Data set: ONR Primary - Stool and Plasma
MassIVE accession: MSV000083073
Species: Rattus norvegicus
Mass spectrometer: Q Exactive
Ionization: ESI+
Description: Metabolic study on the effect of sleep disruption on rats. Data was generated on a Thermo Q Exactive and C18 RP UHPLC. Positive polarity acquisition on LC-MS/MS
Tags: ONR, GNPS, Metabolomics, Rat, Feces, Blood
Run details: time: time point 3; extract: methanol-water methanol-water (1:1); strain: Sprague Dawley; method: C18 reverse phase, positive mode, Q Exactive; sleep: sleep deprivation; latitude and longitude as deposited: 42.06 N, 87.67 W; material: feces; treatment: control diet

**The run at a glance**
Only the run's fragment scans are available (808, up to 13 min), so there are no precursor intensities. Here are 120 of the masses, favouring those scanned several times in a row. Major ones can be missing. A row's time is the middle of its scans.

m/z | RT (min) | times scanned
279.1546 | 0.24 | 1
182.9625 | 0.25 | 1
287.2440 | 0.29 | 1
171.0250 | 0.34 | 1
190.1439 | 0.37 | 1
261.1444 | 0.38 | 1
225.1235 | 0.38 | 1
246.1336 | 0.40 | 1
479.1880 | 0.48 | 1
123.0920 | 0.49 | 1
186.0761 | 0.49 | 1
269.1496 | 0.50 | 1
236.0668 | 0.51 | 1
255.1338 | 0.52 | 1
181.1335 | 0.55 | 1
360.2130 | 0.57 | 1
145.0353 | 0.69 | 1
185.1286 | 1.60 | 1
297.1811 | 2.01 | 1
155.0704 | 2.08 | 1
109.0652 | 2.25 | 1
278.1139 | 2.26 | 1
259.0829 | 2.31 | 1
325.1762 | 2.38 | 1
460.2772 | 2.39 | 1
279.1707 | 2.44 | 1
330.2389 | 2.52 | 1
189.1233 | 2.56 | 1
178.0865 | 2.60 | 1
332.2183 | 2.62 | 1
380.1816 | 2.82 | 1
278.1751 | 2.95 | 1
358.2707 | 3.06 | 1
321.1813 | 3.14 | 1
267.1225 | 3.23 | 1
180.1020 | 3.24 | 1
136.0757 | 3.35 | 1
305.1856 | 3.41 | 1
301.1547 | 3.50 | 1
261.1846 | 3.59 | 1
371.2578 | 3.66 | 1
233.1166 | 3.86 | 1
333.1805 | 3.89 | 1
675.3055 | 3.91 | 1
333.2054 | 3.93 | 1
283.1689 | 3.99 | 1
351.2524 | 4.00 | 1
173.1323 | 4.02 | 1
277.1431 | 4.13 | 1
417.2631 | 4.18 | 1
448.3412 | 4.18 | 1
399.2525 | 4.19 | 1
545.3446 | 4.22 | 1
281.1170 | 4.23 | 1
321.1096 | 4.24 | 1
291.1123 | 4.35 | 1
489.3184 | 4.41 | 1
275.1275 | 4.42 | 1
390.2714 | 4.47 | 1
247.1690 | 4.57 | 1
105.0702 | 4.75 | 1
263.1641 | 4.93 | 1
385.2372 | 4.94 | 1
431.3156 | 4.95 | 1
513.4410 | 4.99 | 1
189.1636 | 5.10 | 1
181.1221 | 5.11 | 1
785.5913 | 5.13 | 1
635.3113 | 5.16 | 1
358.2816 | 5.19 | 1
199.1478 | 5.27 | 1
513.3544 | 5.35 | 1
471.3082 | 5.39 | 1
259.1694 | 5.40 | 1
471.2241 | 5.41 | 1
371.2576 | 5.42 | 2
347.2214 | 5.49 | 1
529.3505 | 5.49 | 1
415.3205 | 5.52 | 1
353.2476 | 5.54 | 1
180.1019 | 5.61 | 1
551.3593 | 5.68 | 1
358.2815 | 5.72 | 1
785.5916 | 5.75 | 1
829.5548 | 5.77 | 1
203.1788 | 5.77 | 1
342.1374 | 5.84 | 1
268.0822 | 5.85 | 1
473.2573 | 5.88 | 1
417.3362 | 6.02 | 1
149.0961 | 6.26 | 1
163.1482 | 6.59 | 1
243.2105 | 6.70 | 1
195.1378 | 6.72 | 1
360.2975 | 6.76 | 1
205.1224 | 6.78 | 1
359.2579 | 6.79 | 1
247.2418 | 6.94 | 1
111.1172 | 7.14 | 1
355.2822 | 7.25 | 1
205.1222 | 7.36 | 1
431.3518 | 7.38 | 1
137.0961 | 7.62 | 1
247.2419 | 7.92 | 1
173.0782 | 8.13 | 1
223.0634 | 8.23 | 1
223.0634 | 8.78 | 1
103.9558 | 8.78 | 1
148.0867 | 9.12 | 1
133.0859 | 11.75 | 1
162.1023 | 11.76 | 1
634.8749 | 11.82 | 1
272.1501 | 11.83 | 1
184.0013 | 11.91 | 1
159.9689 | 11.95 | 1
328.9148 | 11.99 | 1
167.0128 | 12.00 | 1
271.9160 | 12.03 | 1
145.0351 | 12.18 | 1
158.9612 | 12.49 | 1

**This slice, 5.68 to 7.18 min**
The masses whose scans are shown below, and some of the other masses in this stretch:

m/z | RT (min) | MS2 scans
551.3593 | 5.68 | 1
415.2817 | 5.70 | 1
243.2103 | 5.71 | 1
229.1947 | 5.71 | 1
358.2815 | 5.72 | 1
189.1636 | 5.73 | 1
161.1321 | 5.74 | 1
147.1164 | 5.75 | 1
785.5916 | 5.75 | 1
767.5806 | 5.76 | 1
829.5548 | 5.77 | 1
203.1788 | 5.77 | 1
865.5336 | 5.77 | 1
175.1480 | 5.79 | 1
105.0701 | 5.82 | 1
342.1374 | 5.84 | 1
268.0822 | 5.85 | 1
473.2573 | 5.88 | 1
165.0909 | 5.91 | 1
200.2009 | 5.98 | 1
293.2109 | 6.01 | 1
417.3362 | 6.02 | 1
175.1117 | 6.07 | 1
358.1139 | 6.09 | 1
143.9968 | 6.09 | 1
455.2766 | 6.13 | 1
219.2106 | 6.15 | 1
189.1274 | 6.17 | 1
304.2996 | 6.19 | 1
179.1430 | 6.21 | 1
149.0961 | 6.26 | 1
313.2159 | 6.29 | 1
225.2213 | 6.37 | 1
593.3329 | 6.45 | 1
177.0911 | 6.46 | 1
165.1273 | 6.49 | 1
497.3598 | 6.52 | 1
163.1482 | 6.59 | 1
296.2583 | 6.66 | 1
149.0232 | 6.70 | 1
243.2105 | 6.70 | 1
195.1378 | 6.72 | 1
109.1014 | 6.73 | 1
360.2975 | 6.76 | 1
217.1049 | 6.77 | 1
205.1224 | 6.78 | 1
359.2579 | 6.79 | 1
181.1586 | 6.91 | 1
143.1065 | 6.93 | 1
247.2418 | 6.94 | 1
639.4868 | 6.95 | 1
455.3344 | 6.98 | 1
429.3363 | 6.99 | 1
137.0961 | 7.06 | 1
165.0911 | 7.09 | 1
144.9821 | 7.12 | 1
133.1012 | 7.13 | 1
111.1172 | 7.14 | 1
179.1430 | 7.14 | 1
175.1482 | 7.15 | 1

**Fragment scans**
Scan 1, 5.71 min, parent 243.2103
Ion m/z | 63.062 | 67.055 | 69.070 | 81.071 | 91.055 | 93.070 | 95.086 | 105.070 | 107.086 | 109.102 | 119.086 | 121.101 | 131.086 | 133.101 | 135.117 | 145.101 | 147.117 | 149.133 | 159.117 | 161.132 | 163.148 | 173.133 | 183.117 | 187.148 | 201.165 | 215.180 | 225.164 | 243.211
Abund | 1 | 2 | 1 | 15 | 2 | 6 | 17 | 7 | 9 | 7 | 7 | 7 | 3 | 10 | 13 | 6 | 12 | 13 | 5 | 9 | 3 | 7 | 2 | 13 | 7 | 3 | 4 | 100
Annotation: The ion is C18H27+.
Fragment ions:
- m/z 243.211 precursor
- m/z 215.180 C16H23+
- m/z 201.165 C15H21+
- m/z 187.148 C14H19+
- m/z 173.133 C13H17+
- m/z 163.148 C12H19+
- m/z 161.132 C12H17+
- m/z 159.117 C12H15+
- m/z 149.133 C11H17+
- m/z 147.117 C11H15+
- m/z 145.101 C11H13+
- m/z 135.117 C10H15+
- m/z 133.101 C10H13+
- m/z 131.086 C10H11+
- m/z 121.101 C9H13+
- m/z 119.086 C9H11+
- m/z 109.102 C8H13+
- m/z 107.086 C8H11+
- m/z 105.070 C8H9+
- m/z 95.086 C7H11+
- m/z 93.070 C7H9+
- m/z 91.055 C7H7+
- m/z 81.071 C6H9+
- m/z 69.070 C5H9+
- m/z 67.055 C5H7+

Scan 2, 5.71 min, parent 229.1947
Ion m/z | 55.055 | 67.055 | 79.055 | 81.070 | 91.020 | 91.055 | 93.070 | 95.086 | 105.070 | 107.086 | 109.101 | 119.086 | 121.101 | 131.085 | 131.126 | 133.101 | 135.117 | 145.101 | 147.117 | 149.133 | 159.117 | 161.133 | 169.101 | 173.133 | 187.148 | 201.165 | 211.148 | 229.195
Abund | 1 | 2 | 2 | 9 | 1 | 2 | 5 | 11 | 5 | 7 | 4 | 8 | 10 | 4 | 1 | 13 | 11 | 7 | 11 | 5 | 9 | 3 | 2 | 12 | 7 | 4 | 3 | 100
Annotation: The ion is C17H25+.
Fragment ions:
- m/z 229.195 precursor
- m/z 201.165 C15H21+
- m/z 187.148 C14H19+
- m/z 173.133 C13H17+
- m/z 161.133 C12H17+
- m/z 159.117 C12H15+
- m/z 149.133 C11H17+
- m/z 147.117 C11H15+
- m/z 145.101 C11H13+
- m/z 135.117 C10H15+
- m/z 133.101 C10H13+
- m/z 131.085 C10H11+
- m/z 121.101 C9H13+
- m/z 119.086 C9H11+
- m/z 109.101 C8H13+
- m/z 107.086 C8H11+
- m/z 105.070 C8H9+
- m/z 95.086 C7H11+
- m/z 93.070 C7H9+
- m/z 91.055 C7H7+
- m/z 81.070 C6H9+
- m/z 79.055 C6H7+
- m/z 67.055 C5H7+
- m/z 55.055 C4H7+

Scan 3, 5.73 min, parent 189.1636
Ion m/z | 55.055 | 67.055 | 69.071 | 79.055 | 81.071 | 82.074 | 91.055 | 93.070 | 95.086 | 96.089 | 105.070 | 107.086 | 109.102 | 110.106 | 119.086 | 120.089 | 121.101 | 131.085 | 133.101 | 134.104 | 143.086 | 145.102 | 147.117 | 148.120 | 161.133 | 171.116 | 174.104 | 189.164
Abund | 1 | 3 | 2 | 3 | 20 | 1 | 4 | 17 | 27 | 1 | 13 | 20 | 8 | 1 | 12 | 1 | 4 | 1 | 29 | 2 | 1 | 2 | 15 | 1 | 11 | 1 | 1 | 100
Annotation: The ion is C14H21+.
Fragment ions:
- m/z 189.164 precursor
- m/z 161.133 C12H17+
- m/z 147.117 C11H15+
- m/z 145.102 C11H13+
- m/z 133.101 C10H13+
- m/z 131.085 C10H11+
- m/z 121.101 C9H13+
- m/z 119.086 C9H11+
- m/z 109.102 C8H13+
- m/z 107.086 C8H11+
- m/z 105.070 C8H9+
- m/z 95.086 C7H11+
- m/z 93.070 C7H9+
- m/z 91.055 C7H7+
- m/z 81.071 C6H9+
- m/z 79.055 C6H7+
- m/z 69.071 C5H9+
- m/z 67.055 C5H7+
- m/z 55.055 C4H7+

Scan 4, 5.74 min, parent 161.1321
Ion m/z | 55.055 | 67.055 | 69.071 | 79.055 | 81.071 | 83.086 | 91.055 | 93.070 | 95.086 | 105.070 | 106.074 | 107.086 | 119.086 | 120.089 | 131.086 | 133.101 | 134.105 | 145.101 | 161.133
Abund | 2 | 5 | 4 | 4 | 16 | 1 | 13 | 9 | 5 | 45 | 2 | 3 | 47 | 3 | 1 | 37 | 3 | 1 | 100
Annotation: The ion is C12H17+.
Fragment ions:
- m/z 161.133 precursor
- m/z 133.101 C10H13+
- m/z 119.086 C9H11+
- m/z 107.086 C8H11+
- m/z 105.070 C8H9+
- m/z 95.086 C7H11+
- m/z 93.070 C7H9+
- m/z 91.055 C7H7+
- m/z 81.071 C6H9+
- m/z 79.055 C6H7+
- m/z 69.071 C5H9+
- m/z 67.055 C5H7+

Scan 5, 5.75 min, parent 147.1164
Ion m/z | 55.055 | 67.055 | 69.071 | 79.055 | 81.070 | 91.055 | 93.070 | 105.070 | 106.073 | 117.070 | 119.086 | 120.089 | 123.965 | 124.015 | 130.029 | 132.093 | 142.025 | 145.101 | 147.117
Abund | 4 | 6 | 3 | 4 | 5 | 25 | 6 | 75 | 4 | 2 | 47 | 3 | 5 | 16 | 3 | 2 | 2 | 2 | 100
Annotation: The ion is C11H15+.
Fragment ions:
- m/z 147.117 precursor
- m/z 119.086 C9H11+
- m/z 105.070 C8H9+
- m/z 93.070 C7H9+
- m/z 91.055 C7H7+
- m/z 81.070 C6H9+
- m/z 79.055 C6H7+
- m/z 67.055 C5H7+
- m/z 55.055 C4H7+

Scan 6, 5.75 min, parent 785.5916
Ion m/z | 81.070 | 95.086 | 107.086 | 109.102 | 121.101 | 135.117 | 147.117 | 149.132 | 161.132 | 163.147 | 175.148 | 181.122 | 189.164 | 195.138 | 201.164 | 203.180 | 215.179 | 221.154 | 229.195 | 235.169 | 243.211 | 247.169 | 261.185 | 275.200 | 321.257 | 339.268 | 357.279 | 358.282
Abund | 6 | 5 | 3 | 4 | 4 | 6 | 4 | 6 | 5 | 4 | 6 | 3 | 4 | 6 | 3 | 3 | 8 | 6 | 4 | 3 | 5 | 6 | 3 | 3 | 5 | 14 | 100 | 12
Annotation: The ion is C48H81O8+.
Fragment ions:
- m/z 357.279 C24H37O2+
- m/z 339.268 C24H35O+
- m/z 247.169 C16H23O2+
- m/z 243.211 C18H27+
- m/z 229.195 C17H25+
- m/z 221.154 C14H21O2+
- m/z 215.179 C16H23+
- m/z 195.138 C12H19O2+
- m/z 189.164 C14H21+
- m/z 175.148 C13H19+
- m/z 161.132 C12H17+
- m/z 149.132 C11H17+
- m/z 147.117 C11H15+
- m/z 135.117 C10H15+
- m/z 109.102 C8H13+
- m/z 95.086 C7H11+
- m/z 81.070 C6H9+

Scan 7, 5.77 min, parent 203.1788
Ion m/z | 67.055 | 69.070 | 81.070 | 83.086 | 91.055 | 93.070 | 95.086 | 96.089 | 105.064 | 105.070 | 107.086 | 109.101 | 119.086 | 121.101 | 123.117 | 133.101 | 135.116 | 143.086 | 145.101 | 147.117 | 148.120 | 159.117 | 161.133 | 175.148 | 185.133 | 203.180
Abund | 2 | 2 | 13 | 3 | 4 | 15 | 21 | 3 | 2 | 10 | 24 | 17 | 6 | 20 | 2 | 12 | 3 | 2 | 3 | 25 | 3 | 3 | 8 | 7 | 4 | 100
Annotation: The ion is C15H23+.
Fragment ions:
- m/z 203.180 precursor
- m/z 175.148 C13H19+
- m/z 161.133 C12H17+
- m/z 159.117 C12H15+
- m/z 147.117 C11H15+
- m/z 145.101 C11H13+
- m/z 135.116 C10H15+
- m/z 133.101 C10H13+
- m/z 123.117 C9H15+
- m/z 121.101 C9H13+
- m/z 119.086 C9H11+
- m/z 109.101 C8H13+
- m/z 107.086 C8H11+
- m/z 105.070 C8H9+
- m/z 95.086 C7H11+
- m/z 93.070 C7H9+
- m/z 91.055 C7H7+
- m/z 83.086 C6H11+
- m/z 81.070 C6H9+
- m/z 69.070 C5H9+
- m/z 67.055 C5H7+

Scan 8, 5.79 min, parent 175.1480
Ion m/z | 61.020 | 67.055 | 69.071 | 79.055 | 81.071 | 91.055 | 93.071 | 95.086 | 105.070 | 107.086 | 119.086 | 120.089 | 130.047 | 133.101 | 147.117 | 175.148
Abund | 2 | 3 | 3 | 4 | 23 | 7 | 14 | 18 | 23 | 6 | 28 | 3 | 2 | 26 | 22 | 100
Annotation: The ion is C13H19+.
Fragment ions:
- m/z 175.148 precursor
- m/z 147.117 C11H15+
- m/z 133.101 C10H13+
- m/z 119.086 C9H11+
- m/z 107.086 C8H11+
- m/z 105.070 C8H9+
- m/z 95.086 C7H11+
- m/z 93.071 C7H9+
- m/z 91.055 C7H7+
- m/z 81.071 C6H9+
- m/z 79.055 C6H7+
- m/z 69.071 C5H9+
- m/z 67.055 C5H7+

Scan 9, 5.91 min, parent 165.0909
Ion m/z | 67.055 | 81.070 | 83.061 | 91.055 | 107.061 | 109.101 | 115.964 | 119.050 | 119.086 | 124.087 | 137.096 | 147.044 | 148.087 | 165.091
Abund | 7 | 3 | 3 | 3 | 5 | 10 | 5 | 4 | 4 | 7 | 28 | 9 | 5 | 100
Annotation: The ion is C10H13O2+.
Possible structures for C10H12O2 [M+H]+ (probability):
- 0.06 2,4,6-trimethylbenzoic acid, Cc1cc(C)c(C(=O)O)c(C)c1
- 0.04 CC1=C2CCC(C)C=C2OC1=O
- 0.90 none of these
Fragment ions:
- m/z 165.091 precursor
- m/z 137.096 C9H13O+
- m/z 119.086 C9H11+
- m/z 119.050 C8H7O+
- m/z 109.101 C8H13+
- m/z 91.055 C7H7+
- m/z 81.070 C6H9+
- m/z 67.055 C5H7+

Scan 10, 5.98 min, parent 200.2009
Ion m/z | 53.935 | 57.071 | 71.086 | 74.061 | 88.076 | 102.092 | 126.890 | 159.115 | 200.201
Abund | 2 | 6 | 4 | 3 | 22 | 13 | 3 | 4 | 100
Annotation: C12H26NO+; most likely C12H25NO as [M+H]+. No structure assigned. Likely class: Fatty Acyls.
Possible structures for C12H25NO [M+H]+ (probability):
- 0.38 Dodecanamide, CCCCCCCCCCCC(N)=O
- 0.06 N,N-Dimethyldecanamide, CCCCCCCCCC(=O)N(C)C
- 0.56 none of these
Fragment ions:
- m/z 200.201 precursor
- m/z 102.092 C5H12NO+
- m/z 88.076 C4H10NO+
- m/z 74.061 C3H8NO+
- m/z 71.086 C5H11+
- m/z 57.071 C4H9+

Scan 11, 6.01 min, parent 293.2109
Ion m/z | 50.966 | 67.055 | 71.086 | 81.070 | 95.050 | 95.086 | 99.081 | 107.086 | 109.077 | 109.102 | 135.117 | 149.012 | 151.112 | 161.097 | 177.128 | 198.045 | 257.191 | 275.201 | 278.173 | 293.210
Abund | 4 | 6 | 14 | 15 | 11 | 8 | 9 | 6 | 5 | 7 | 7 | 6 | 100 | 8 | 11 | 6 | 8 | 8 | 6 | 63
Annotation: The ion is C18H29O3+.
Fragment ions:
- m/z 293.210 precursor
- m/z 275.201 C18H27O2+
- m/z 257.191 C18H25O+
- m/z 177.128 C12H17O+
- m/z 161.097 C11H13O+
- m/z 151.112 C10H15O+
- m/z 135.117 C10H15+
- m/z 109.102 C8H13+
- m/z 107.086 C8H11+
- m/z 99.081 C6H11O+
- m/z 95.086 C7H11+
- m/z 95.050 C6H7O+
- m/z 81.070 C6H9+
- m/z 71.086 C5H11+
- m/z 67.055 C5H7+

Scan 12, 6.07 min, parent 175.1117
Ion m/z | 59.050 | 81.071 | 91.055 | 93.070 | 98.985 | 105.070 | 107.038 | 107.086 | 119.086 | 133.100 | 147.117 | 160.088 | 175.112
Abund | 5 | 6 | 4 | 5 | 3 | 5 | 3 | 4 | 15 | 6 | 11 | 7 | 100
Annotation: The ion is C12H15O+.
Fragment ions:
- m/z 175.112 precursor
- m/z 160.088 C11H12O+•
- m/z 147.117 C11H15+
- m/z 119.086 C9H11+
- m/z 107.086 C8H11+
- m/z 105.070 C8H9+
- m/z 93.070 C7H9+
- m/z 91.055 C7H7+
- m/z 81.071 C6H9+
- m/z 59.050 C3H7O+

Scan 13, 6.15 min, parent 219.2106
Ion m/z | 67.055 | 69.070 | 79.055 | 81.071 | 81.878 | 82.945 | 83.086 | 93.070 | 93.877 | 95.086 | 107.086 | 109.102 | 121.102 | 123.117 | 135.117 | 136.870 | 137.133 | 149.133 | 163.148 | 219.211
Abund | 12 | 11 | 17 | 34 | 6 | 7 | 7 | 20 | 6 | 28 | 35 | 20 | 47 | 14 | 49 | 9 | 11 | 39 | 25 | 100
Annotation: The ion is C16H27+.
Fragment ions:
- m/z 219.211 precursor
- m/z 163.148 C12H19+
- m/z 149.133 C11H17+
- m/z 137.133 C10H17+
- m/z 135.117 C10H15+
- m/z 123.117 C9H15+
- m/z 121.102 C9H13+
- m/z 109.102 C8H13+
- m/z 107.086 C8H11+
- m/z 95.086 C7H11+
- m/z 93.070 C7H9+
- m/z 83.086 C6H11+
- m/z 81.071 C6H9+
- m/z 79.055 C6H7+
- m/z 69.070 C5H9+
- m/z 67.055 C5H7+

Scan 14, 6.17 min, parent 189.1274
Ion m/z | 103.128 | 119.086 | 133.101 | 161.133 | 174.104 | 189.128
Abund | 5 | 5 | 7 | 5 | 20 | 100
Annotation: The ion is C13H17O+.
Possible structures for C13H16O [M+H]+ (probability):
- 0.06 3,4,5,6,7-pentamethyl-1-benzofuran, Cc1c(C)c(C)c2c(C)coc2c1C
- 0.04 2,5,7,8-tetramethyl-2H-chromene, Cc1cc(C)c2c(c1C)OC(C)C=C2
- 0.90 none of these
Fragment ions:
- m/z 189.128 precursor
- m/z 174.104 C12H14O+•
- m/z 161.133 C12H17+
- m/z 133.101 C10H13+
- m/z 119.086 C9H11+

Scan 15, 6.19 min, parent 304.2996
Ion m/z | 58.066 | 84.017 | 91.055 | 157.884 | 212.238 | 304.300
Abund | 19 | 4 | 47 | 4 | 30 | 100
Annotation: Benzododecinium, CCCCCCCCCCCC[N+](C)(C)Cc1ccccc1 or a close isomer (C21H38N, [M]+). Likely class: Benzene and substituted derivatives.
Fragment ions:
- m/z 304.300 precursor
- m/z 212.238 C14H30N+
- m/z 91.055 C7H7+
- m/z 58.066 C3H8N+

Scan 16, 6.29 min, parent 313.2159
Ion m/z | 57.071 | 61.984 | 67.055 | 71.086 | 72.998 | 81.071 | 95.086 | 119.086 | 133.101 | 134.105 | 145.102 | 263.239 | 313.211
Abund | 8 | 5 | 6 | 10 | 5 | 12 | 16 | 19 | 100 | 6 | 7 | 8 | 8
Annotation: The ion is C21H29O2+.
Possible structures for C21H28O2 [M+H]+ (probability):
- 0.12 CC(=O)OC1CCC2C3CCc4cc(C)ccc4C3CCC12C
- 0.08 CC(=O)OC1CCC2C3CCc4c(C)cccc4C3CCC12C
- 0.80 none of these
Fragment ions:
- m/z 145.102 C11H13+
- m/z 133.101 C10H13+
- m/z 119.086 C9H11+
- m/z 95.086 C7H11+
- m/z 81.071 C6H9+
- m/z 71.086 C5H11+
- m/z 67.055 C5H7+
- m/z 57.071 C4H9+

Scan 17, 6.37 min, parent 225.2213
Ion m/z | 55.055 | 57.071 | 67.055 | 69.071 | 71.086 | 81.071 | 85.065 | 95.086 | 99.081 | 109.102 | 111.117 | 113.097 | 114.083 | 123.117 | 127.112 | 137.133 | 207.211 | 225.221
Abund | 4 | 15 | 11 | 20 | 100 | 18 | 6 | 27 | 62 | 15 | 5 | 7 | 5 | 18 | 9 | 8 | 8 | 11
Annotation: The ion is C15H29O+.
Fragment ions:
- m/z 225.221 precursor
- m/z 207.211 C15H27+
- m/z 137.133 C10H17+
- m/z 127.112 C8H15O+
- m/z 123.117 C9H15+
- m/z 113.097 C7H13O+
- m/z 111.117 C8H15+
- m/z 109.102 C8H13+
- m/z 99.081 C6H11O+
- m/z 95.086 C7H11+
- m/z 85.065 C5H9O+
- m/z 81.071 C6H9+
- m/z 71.086 C5H11+
- m/z 69.071 C5H9+
- m/z 67.055 C5H7+
- m/z 57.071 C4H9+
- m/z 55.055 C4H7+

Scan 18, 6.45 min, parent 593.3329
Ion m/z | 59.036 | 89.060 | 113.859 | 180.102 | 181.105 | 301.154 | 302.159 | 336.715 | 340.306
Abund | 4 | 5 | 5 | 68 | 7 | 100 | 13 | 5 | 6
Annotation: C33H45N4O6+; most likely C33H44N4O6 as [M+H]+. No structure assigned. Likely class: Tetrapyrroles and derivatives.
Possible structures for C33H44N4O6 [M+H]+ (probability):
- 0.45 Urobilinogen, CCC1=C(C)C(Cc2[nH]c(Cc3[nH]c(CC4NC(=O)C(C)=C4CC)c(C)c3CCC(=O)O)c(CCC(=O)O)c2C)NC1=O
- 0.55 none of these
Fragment ions:
- m/z 301.154 C17H21N2O3+
- m/z 180.102 C10H14NO2+

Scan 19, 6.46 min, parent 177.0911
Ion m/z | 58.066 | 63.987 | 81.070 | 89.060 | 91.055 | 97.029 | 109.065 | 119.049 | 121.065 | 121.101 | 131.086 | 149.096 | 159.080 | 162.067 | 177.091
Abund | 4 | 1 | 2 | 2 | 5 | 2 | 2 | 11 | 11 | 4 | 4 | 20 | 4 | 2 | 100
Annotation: The ion is C11H13O2+.
Fragment ions:
- m/z 177.091 precursor
- m/z 162.067 C10H10O2+•
- m/z 159.080 C11H11O+
- m/z 149.096 C10H13O+
- m/z 131.086 C10H11+
- m/z 121.101 C9H13+
- m/z 121.065 C8H9O+
- m/z 119.049 C8H7O+
- m/z 109.065 C7H9O+
- m/z 97.029 C5H5O2+
- m/z 91.055 C7H7+
- m/z 81.070 C6H9+

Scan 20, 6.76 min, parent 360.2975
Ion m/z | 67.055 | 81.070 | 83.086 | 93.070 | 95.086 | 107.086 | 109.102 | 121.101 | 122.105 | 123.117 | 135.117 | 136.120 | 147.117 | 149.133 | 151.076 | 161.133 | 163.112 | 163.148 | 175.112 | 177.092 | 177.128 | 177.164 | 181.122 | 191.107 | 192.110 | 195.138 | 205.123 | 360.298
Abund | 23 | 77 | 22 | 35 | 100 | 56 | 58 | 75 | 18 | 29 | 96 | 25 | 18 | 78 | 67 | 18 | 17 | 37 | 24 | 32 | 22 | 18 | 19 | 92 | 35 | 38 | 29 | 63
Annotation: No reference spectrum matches. Formula: undetermined. Small ions: 163.148 C12H19+, 149.133 C11H17+, 147.117 C11H15+, 135.117 C10H15+, 123.117 C9H15+, 121.101 C9H13+, 109.102 C8H13+, 107.086 C8H11+, 95.086 C7H11+, 93.070 C7H9+, 83.086 C6H11+, 81.070 C6H9+, 67.055 C5H7+.

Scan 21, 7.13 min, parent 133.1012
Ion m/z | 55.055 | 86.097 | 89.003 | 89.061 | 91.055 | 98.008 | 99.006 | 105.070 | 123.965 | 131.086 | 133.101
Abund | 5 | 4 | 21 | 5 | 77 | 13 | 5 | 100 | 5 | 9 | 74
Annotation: The ion is C10H13+.
Fragment ions:
- m/z 133.101 precursor
- m/z 105.070 C8H9+
- m/z 91.055 C7H7+
- m/z 55.055 C4H7+

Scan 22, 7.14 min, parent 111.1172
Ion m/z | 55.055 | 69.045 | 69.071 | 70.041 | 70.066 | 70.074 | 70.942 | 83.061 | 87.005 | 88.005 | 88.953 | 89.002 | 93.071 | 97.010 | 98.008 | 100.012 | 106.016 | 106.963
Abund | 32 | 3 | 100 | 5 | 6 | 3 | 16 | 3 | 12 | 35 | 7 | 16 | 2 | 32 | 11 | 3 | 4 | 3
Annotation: The ion is C8H15+.
Fragment ions:
- m/z 69.071 C5H9+
- m/z 55.055 C4H7+

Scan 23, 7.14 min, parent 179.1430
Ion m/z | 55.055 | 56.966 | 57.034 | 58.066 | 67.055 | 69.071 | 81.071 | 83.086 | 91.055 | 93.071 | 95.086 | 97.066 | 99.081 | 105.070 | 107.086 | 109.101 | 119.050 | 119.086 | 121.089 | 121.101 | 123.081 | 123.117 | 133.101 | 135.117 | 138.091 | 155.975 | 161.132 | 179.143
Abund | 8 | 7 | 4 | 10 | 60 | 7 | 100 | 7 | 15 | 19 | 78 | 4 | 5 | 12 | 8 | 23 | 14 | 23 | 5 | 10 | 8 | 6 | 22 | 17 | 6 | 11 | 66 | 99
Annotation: The ion is C12H19O+.
Fragment ions:
- m/z 179.143 precursor
- m/z 161.132 C12H17+
- m/z 135.117 C10H15+
- m/z 133.101 C10H13+
- m/z 123.117 C9H15+
- m/z 123.081 C8H11O+
- m/z 121.101 C9H13+
- m/z 119.086 C9H11+
- m/z 109.101 C8H13+
- m/z 107.086 C8H11+
- m/z 105.070 C8H9+
- m/z 99.081 C6H11O+
- m/z 97.066 C6H9O+
- m/z 95.086 C7H11+
- m/z 93.071 C7H9+
- m/z 91.055 C7H7+
- m/z 83.086 C6H11+
- m/z 81.071 C6H9+
- m/z 69.071 C5H9+
- m/z 67.055 C5H7+
- m/z 55.055 C4H7+

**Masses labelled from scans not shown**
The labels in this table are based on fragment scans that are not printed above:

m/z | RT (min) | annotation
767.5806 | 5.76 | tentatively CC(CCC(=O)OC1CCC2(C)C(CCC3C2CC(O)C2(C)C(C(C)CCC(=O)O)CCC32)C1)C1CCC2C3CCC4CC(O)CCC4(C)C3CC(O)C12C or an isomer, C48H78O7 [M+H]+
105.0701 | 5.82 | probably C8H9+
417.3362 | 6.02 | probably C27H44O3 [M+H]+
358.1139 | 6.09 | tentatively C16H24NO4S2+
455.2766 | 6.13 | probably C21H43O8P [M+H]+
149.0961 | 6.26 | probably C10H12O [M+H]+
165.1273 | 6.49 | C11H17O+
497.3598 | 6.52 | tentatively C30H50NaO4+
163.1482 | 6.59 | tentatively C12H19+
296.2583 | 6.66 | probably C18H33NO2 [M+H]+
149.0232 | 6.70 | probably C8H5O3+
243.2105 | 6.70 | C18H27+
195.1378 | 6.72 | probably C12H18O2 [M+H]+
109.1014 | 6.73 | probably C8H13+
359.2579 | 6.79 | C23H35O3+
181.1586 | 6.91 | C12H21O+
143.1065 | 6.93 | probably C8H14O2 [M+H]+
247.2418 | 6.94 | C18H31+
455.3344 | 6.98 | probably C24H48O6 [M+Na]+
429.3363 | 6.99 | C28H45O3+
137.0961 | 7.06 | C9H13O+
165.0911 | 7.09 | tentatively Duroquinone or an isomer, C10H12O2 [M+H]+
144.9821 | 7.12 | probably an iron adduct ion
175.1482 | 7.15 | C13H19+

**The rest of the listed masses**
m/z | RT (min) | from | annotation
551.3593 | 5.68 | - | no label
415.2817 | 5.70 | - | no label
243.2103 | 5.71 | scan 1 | C18H27+
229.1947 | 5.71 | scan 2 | C17H25+
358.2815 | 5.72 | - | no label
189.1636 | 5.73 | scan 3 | C14H21+
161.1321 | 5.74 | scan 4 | C12H17+
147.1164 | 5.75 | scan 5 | C11H15+
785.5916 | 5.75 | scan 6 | C48H81O8+
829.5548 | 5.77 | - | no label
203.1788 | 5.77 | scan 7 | C15H23+
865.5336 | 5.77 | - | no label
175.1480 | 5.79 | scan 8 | C13H19+
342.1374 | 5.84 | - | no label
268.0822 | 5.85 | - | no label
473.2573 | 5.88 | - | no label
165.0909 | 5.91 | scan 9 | C10H13O2+
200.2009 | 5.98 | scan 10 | probably C12H25NO [M+H]+
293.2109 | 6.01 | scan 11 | C18H29O3+
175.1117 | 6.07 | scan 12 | C12H15O+
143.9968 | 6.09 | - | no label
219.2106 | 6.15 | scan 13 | C16H27+
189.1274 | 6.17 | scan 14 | C13H17O+
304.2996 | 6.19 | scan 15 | Benzododecinium or an isomer, C21H38N [M]+, usually a lab contaminant
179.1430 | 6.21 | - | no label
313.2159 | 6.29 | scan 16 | C21H29O2+
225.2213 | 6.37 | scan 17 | C15H29O+
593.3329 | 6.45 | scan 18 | probably C33H44N4O6 [M+H]+
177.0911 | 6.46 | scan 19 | C11H13O2+
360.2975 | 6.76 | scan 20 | no label
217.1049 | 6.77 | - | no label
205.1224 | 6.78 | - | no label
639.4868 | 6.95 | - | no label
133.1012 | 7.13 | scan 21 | C10H13+
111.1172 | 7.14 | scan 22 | C8H15+
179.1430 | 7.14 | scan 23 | C12H19O+